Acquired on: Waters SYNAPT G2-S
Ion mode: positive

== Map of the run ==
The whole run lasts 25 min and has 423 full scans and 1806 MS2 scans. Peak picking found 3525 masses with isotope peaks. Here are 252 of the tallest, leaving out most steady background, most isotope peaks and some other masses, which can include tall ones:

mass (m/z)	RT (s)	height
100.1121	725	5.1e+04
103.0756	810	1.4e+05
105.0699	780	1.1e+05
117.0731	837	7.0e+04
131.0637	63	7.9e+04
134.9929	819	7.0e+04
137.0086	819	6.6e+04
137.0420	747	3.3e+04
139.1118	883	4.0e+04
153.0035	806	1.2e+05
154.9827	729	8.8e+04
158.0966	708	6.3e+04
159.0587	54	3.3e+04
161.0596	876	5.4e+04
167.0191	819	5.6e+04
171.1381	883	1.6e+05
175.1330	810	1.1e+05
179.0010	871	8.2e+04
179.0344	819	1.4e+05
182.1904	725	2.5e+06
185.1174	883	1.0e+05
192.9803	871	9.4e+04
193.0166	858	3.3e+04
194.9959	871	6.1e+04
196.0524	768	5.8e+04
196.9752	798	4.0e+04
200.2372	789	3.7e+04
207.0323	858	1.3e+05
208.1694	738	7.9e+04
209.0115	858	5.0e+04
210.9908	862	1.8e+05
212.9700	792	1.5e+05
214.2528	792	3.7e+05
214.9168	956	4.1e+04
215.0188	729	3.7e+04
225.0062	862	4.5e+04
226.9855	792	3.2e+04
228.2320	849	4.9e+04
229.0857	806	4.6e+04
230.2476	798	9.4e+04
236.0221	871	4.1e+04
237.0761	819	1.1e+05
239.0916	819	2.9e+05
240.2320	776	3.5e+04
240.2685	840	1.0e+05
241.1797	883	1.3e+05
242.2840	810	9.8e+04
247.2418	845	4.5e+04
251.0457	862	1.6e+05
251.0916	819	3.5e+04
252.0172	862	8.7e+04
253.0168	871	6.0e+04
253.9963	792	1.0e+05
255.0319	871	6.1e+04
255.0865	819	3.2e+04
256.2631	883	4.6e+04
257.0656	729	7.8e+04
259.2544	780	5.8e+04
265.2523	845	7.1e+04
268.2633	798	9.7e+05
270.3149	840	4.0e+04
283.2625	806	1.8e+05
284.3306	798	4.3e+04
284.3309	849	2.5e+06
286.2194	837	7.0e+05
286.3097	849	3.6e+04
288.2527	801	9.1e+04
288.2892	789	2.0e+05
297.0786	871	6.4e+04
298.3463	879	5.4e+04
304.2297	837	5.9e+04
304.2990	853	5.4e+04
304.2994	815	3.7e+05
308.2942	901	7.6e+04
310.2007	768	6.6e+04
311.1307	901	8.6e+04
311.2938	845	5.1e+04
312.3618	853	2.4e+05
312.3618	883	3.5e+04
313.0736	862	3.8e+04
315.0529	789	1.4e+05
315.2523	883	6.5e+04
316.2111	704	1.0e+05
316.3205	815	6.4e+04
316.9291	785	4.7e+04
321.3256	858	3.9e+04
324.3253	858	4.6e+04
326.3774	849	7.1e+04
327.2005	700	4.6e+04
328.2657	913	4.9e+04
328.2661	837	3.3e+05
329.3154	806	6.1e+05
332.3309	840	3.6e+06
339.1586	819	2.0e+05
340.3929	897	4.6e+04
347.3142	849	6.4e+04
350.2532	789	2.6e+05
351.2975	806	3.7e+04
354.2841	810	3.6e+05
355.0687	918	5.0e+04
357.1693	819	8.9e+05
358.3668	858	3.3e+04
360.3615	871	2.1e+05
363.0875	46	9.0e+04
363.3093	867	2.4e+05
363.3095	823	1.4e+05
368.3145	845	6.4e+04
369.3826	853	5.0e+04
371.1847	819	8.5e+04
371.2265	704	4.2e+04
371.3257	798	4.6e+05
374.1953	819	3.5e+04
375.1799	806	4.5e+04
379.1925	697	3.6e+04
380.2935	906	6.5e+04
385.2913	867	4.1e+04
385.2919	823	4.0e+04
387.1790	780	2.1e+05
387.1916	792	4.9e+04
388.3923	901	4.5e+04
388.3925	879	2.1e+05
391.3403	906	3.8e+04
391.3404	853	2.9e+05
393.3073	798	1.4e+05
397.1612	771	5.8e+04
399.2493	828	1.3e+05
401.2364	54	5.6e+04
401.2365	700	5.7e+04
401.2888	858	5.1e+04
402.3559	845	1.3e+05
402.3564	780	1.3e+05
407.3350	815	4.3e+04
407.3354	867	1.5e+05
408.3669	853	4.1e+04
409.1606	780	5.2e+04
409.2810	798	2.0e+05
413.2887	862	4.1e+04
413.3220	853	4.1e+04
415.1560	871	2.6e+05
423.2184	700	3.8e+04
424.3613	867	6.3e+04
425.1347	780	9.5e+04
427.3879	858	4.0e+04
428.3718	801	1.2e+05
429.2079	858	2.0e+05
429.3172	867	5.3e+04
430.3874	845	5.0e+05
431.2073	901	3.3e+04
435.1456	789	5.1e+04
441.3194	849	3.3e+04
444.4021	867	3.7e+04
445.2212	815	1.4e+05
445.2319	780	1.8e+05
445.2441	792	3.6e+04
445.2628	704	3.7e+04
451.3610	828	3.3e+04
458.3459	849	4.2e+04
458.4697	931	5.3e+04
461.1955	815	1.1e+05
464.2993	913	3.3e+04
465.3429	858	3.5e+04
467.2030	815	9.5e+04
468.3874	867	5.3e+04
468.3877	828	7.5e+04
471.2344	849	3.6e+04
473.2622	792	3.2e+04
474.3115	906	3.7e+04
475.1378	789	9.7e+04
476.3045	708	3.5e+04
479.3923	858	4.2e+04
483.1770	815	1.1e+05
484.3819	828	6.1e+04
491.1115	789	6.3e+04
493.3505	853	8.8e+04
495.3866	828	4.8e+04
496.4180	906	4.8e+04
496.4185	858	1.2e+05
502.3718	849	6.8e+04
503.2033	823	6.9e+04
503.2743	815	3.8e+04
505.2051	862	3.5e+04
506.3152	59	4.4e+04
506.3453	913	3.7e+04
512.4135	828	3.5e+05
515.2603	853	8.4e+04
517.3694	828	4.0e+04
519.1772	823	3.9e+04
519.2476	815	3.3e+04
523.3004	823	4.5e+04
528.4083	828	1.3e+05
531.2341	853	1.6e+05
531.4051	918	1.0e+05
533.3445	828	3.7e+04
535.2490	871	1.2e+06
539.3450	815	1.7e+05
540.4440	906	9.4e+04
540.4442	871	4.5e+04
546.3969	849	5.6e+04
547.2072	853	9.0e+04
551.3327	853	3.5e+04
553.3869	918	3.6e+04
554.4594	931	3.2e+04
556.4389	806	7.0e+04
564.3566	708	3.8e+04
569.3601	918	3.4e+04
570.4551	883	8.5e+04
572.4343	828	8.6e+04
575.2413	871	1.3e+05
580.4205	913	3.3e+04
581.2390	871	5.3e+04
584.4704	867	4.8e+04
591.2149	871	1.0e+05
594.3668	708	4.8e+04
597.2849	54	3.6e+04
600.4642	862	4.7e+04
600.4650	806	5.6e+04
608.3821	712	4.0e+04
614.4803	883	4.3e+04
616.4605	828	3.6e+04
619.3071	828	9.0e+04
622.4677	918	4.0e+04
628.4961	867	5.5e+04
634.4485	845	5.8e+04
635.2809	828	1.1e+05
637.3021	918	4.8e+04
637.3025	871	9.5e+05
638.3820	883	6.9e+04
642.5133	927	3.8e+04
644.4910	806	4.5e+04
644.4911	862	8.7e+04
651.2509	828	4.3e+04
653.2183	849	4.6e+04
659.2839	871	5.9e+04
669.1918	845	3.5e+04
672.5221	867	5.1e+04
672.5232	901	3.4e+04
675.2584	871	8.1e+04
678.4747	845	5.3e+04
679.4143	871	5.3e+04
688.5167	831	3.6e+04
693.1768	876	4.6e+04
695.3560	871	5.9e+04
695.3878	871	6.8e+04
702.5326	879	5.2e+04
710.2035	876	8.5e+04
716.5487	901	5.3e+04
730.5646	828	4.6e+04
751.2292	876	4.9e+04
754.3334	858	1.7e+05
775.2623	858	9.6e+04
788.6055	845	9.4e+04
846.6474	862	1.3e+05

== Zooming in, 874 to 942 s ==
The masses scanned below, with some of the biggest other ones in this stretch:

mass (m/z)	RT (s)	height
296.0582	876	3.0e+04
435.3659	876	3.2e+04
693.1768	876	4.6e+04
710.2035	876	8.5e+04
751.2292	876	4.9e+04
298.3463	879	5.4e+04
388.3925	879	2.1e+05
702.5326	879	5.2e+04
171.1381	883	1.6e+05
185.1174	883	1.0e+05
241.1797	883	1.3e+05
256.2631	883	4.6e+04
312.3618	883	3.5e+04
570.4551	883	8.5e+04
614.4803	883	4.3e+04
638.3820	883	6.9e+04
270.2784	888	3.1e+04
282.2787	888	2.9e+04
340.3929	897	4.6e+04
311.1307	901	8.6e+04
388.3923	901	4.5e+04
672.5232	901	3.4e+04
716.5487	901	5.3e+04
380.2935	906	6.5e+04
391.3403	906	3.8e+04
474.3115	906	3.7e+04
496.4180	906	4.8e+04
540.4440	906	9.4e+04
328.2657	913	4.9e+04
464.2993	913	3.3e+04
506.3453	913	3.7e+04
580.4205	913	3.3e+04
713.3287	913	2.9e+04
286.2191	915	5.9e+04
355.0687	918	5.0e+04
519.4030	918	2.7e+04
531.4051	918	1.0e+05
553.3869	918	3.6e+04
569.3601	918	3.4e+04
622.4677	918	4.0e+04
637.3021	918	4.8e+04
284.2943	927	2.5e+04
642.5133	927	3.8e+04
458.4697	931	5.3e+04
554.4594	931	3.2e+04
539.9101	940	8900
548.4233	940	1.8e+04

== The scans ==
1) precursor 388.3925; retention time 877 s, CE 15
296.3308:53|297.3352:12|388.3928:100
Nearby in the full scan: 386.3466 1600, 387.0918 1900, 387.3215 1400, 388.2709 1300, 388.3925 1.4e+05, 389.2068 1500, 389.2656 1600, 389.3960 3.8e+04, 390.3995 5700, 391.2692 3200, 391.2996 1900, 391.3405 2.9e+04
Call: [M]+ of C27H50N; a weak lead is N-Benzyldimethylstearyl ammonium, CCCCCCCCCCCCCCCCCC[N+](C)(C)Cc1ccccc1 or something close to it. Class: Benzene and substituted derivatives.
Peak assignments:
- 388.3928 C27H50N+ precursor
- 296.3308 C20H42N+

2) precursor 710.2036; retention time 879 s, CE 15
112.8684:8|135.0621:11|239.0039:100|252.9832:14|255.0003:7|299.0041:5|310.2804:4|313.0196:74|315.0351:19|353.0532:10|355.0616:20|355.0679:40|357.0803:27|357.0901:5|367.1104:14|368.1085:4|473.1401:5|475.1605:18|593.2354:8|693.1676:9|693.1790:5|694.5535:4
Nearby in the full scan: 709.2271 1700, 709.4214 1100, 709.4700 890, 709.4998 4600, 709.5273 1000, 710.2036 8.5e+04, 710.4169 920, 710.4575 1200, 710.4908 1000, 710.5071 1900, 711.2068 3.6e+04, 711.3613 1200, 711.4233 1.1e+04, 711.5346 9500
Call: Candidate ion formulas, none certain: C35H36NO15+ 0.26. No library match.

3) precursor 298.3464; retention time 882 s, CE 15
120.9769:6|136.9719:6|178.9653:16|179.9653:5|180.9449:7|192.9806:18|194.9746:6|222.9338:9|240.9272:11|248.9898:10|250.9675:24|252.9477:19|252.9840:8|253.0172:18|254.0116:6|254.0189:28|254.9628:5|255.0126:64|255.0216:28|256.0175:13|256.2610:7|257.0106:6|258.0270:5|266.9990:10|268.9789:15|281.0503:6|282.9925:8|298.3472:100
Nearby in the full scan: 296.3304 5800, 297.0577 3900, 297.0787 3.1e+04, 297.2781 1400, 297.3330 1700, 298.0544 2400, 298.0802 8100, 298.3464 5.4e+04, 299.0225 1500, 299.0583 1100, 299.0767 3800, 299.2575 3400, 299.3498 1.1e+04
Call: Best ion formula, uncertain: C20H44N+. Much of the strong signal is not assigned to this ion.

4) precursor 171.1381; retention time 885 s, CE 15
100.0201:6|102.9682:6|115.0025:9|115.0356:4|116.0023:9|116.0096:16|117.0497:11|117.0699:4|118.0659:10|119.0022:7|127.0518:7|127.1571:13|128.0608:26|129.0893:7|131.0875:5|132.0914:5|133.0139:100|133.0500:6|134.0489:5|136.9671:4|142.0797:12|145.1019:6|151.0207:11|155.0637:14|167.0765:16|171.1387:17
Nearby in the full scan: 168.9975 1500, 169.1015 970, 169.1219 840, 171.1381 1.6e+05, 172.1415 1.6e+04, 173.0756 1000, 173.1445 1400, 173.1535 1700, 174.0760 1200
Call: No confident formula. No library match.

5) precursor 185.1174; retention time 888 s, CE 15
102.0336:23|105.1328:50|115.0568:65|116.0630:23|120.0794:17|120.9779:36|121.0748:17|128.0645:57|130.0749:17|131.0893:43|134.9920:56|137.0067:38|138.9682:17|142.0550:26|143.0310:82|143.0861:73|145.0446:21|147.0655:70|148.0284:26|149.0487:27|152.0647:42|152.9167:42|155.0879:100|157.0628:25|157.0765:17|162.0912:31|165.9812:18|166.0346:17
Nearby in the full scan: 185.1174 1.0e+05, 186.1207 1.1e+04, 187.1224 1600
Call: No confident formula. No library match.

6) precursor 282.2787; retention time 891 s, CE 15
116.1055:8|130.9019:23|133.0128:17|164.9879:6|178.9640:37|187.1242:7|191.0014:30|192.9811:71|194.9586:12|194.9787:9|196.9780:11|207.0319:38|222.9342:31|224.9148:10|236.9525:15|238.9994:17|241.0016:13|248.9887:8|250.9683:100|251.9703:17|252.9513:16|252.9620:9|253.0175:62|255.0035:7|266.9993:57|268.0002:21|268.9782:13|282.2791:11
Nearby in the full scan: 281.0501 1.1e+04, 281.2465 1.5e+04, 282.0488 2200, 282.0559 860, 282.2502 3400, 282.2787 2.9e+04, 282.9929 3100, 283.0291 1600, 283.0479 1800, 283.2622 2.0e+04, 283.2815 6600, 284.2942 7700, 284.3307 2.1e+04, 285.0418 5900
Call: Best ion formula, uncertain: C18H36NO+. Much of the strong signal is not assigned to this ion.

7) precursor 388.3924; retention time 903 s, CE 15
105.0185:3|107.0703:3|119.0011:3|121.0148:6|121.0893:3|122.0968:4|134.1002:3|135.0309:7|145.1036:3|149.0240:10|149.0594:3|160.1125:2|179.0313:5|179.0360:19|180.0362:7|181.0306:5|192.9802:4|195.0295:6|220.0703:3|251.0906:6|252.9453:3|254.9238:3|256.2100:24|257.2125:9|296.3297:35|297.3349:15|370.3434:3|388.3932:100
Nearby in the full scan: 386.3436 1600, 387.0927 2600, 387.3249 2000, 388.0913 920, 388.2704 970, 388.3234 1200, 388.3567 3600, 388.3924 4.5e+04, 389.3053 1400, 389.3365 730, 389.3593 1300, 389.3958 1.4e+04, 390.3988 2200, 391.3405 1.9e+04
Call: [M]+ of C27H50N; a weak lead is N-Benzyldimethylstearyl ammonium, CCCCCCCCCCCCCCCCCC[N+](C)(C)Cc1ccccc1 or something close to it.

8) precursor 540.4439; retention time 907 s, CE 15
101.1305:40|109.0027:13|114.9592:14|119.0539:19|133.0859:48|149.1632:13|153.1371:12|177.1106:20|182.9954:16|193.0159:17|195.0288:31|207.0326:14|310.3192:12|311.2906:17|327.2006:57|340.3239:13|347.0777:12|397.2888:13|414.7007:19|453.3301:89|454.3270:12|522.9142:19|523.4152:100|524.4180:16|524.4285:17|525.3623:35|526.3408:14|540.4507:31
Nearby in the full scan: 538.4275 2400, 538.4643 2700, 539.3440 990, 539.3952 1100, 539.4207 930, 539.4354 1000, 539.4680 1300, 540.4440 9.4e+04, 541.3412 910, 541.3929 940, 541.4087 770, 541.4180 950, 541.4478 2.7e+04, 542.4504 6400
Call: Best ion formula, uncertain: C28H62NO8+. The call may need more than this one scan.

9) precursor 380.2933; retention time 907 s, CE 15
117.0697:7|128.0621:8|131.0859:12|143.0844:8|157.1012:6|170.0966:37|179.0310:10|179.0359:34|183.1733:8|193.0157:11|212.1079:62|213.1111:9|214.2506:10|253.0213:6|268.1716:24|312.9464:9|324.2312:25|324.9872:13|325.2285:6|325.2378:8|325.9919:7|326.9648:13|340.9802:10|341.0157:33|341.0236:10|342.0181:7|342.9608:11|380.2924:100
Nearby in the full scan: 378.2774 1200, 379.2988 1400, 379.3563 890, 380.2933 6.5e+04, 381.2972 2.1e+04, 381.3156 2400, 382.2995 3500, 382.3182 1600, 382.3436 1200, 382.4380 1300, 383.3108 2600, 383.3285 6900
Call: Best ion formula, uncertain: C26H38NO+.

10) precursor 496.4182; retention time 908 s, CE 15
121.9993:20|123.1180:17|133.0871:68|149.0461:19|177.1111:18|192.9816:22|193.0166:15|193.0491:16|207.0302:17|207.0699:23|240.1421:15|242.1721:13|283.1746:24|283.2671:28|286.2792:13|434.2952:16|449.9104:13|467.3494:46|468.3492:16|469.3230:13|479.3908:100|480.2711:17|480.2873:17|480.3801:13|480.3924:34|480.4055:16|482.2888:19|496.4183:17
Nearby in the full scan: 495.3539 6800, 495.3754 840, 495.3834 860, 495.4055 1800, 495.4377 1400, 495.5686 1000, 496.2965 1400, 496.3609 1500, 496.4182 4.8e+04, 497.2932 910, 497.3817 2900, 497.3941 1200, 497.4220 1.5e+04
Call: Best ion formula, uncertain: C26H58NO7+.

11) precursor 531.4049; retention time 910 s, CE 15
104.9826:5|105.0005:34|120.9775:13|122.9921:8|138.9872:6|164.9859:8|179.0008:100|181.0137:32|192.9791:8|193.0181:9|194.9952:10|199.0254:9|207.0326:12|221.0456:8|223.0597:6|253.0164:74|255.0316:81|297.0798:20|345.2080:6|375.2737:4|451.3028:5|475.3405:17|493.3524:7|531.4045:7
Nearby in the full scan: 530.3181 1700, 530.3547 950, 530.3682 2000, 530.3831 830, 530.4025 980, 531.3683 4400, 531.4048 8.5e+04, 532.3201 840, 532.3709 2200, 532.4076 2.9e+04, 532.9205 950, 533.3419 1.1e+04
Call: Best ion formula, uncertain: C30H59O5S+. The call may need more than this one scan.

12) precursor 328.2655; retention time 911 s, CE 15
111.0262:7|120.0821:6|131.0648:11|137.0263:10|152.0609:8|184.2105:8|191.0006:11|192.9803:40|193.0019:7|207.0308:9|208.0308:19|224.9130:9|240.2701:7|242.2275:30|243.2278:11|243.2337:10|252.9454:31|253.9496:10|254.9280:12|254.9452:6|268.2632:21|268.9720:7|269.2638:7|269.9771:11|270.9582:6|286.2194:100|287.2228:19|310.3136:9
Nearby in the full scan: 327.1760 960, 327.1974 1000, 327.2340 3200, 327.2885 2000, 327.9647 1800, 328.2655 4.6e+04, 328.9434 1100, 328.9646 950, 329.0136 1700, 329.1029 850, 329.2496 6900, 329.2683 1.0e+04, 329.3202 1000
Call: Losses from the precursor: C3H6 to 286.2194. No confident formula. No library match.

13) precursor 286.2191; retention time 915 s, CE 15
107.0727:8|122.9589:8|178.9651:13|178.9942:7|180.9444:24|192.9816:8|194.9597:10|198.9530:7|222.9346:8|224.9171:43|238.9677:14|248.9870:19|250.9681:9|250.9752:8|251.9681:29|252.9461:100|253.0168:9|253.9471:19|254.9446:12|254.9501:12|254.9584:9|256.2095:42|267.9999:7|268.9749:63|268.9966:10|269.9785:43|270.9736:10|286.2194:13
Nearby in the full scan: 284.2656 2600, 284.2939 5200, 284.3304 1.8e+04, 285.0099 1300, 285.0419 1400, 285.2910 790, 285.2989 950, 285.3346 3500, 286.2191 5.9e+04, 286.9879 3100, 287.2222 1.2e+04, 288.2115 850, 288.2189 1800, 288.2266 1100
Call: Losses from the precursor: CH2O to 256.2095. No confident formula. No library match.

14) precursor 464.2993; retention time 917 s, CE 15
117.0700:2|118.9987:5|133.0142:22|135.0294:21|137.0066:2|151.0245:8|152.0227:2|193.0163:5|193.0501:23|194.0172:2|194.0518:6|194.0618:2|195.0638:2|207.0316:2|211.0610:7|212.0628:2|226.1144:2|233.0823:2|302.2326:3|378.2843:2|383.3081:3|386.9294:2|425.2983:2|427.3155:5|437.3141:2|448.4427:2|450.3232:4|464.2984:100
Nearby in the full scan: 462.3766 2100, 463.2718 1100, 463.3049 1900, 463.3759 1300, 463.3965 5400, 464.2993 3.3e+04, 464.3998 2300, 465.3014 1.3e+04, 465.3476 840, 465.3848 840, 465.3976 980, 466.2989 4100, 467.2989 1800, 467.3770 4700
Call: No confident formula. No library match.

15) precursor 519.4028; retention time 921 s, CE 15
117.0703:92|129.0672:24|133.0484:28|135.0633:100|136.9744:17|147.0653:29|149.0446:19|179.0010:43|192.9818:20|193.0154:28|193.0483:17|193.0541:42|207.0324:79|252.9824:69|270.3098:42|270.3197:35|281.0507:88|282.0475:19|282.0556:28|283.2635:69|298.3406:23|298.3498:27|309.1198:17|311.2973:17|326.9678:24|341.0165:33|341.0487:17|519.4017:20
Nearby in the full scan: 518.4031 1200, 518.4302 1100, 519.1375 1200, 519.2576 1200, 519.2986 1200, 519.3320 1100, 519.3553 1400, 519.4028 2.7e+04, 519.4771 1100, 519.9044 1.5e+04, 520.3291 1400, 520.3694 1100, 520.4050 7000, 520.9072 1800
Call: No confident formula. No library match. The spectrum may be mixed.

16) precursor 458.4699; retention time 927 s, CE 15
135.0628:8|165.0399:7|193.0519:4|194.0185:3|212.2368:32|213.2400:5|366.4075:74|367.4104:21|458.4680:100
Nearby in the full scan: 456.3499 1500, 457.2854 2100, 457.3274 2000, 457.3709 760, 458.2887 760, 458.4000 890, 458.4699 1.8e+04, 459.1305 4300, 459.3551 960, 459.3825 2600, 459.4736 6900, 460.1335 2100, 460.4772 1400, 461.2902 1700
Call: Candidate ion formulas, none certain: C32H60N+ 0.25. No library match.

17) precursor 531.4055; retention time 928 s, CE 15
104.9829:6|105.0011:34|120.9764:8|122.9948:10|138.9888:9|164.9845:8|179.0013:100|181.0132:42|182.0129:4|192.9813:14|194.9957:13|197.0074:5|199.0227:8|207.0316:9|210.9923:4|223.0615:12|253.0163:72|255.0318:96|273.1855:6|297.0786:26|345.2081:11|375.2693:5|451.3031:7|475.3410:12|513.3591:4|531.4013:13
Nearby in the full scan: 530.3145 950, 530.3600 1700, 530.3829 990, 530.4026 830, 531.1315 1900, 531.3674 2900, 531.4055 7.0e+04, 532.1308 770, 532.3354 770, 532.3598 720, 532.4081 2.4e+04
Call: Best ion formula, uncertain: C30H59O5S+. The call may need more than this one scan.

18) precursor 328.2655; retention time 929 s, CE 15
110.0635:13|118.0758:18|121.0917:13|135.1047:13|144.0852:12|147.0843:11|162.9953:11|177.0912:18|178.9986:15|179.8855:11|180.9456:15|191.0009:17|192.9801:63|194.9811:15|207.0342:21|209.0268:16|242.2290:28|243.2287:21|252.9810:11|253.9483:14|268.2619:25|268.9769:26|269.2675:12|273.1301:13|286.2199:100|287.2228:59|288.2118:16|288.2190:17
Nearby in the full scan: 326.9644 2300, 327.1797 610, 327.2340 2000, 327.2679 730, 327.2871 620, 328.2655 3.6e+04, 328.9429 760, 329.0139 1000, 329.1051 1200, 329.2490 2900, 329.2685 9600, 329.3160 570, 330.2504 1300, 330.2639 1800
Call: Losses from the precursor: C3H6 to 286.2199. No confident formula. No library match.

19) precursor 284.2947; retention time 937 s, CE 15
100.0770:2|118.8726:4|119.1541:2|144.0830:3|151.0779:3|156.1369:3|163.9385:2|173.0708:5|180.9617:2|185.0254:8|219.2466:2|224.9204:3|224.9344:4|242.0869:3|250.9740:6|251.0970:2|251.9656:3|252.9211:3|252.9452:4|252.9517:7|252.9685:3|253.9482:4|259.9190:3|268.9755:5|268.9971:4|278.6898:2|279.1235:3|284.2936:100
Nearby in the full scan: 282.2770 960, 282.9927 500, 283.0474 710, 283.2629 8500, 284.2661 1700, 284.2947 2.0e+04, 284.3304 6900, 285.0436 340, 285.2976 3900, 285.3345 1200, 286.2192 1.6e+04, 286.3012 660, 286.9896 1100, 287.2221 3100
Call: No confident formula. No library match.

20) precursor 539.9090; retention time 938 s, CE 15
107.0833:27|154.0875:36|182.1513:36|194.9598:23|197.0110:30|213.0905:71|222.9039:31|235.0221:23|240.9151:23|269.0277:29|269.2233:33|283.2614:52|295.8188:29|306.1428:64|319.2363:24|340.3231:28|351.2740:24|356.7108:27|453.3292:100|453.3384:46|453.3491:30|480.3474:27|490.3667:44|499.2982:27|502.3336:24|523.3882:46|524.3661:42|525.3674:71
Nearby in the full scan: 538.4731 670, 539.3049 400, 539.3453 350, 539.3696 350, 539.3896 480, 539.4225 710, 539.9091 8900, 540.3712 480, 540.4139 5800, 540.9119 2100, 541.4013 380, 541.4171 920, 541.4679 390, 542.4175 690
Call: Likely multiply charged ion. Another ion of the same compound would help confirm this. The spectrum may be mixed.

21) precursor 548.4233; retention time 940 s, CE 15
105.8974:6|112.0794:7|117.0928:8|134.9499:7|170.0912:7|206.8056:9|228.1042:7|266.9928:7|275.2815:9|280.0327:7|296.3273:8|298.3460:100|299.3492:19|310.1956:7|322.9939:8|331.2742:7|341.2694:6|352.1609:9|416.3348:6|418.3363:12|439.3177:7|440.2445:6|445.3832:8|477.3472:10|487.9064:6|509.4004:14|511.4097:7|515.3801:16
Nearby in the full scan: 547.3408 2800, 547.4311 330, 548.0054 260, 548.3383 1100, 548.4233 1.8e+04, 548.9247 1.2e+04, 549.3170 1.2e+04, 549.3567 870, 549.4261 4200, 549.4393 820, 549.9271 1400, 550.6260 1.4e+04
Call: Likely multiply charged ion. Another ion of the same compound would help confirm this.

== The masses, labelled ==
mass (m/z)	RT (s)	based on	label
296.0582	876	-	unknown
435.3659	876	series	likely an ethoxylated polymer, in a series 44.026 Da apart in neutral mass
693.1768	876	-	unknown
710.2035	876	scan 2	unknown
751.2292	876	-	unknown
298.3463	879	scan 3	tentatively C20H44N+ (the spectrum may be mixed)
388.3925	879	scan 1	tentatively N-Benzyldimethylstearyl ammonium or an isomer, C27H50N [M]+, usually a lab contaminant
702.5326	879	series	likely an ethoxylated polymer, in a series 44.026 Da apart in neutral mass
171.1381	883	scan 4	unknown
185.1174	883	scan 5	unknown
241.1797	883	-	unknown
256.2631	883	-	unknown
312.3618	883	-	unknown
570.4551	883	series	likely an ethoxylated polymer, in a series 44.026 Da apart in neutral mass
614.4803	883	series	likely an ethoxylated polymer, in a series 44.026 Da apart in neutral mass
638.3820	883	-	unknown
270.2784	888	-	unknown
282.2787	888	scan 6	tentatively C18H36NO+ (the spectrum may be mixed)
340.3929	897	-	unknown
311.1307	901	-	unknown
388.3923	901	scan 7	tentatively N-Benzyldimethylstearyl ammonium or an isomer, C27H50N [M]+, usually a lab contaminant
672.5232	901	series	likely an ethoxylated polymer, in a series 44.026 Da apart in neutral mass
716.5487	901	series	likely an ethoxylated polymer, in a series 44.026 Da apart in neutral mass
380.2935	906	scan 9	tentatively C26H38NO+
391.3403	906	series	likely an ethoxylated polymer, in a series 44.026 Da apart in neutral mass
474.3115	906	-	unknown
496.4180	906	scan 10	tentatively C26H58NO7+, in a PEG-type series, so probably a contaminant
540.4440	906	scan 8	tentatively C28H62NO8+, in a PEG-type series, so probably a contaminant
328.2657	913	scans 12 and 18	unknown
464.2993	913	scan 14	unknown
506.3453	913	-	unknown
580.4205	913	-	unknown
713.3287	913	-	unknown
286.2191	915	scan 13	unknown
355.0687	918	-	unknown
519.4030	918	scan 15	unknown
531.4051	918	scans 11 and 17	tentatively C30H59O5S+, which with 553.3869 and 569.3601 fits [M+H]+ of C30H58O5S
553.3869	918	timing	probably [M+Na]+ of the molecule that gives 531.4051 (tentatively C30H58O5S)
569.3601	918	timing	probably [M+K]+ of the molecule that gives 531.4051 (tentatively C30H58O5S)
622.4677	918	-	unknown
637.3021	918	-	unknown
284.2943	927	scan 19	unknown
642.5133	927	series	likely an ethoxylated polymer, in a series 44.026 Da apart in neutral mass
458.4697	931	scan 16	unknown
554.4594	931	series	likely an ethoxylated polymer, in a series 44.026 Da apart in neutral mass
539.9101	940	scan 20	probably a multiply charged ion
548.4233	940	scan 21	probably a multiply charged ion

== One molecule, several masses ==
- At 918 s, 3 masses probably come from one molecule, C30H58O5S: 531.4051 [M+H]+, 553.3869 [M+Na]+ and 569.3601 [M+K]+.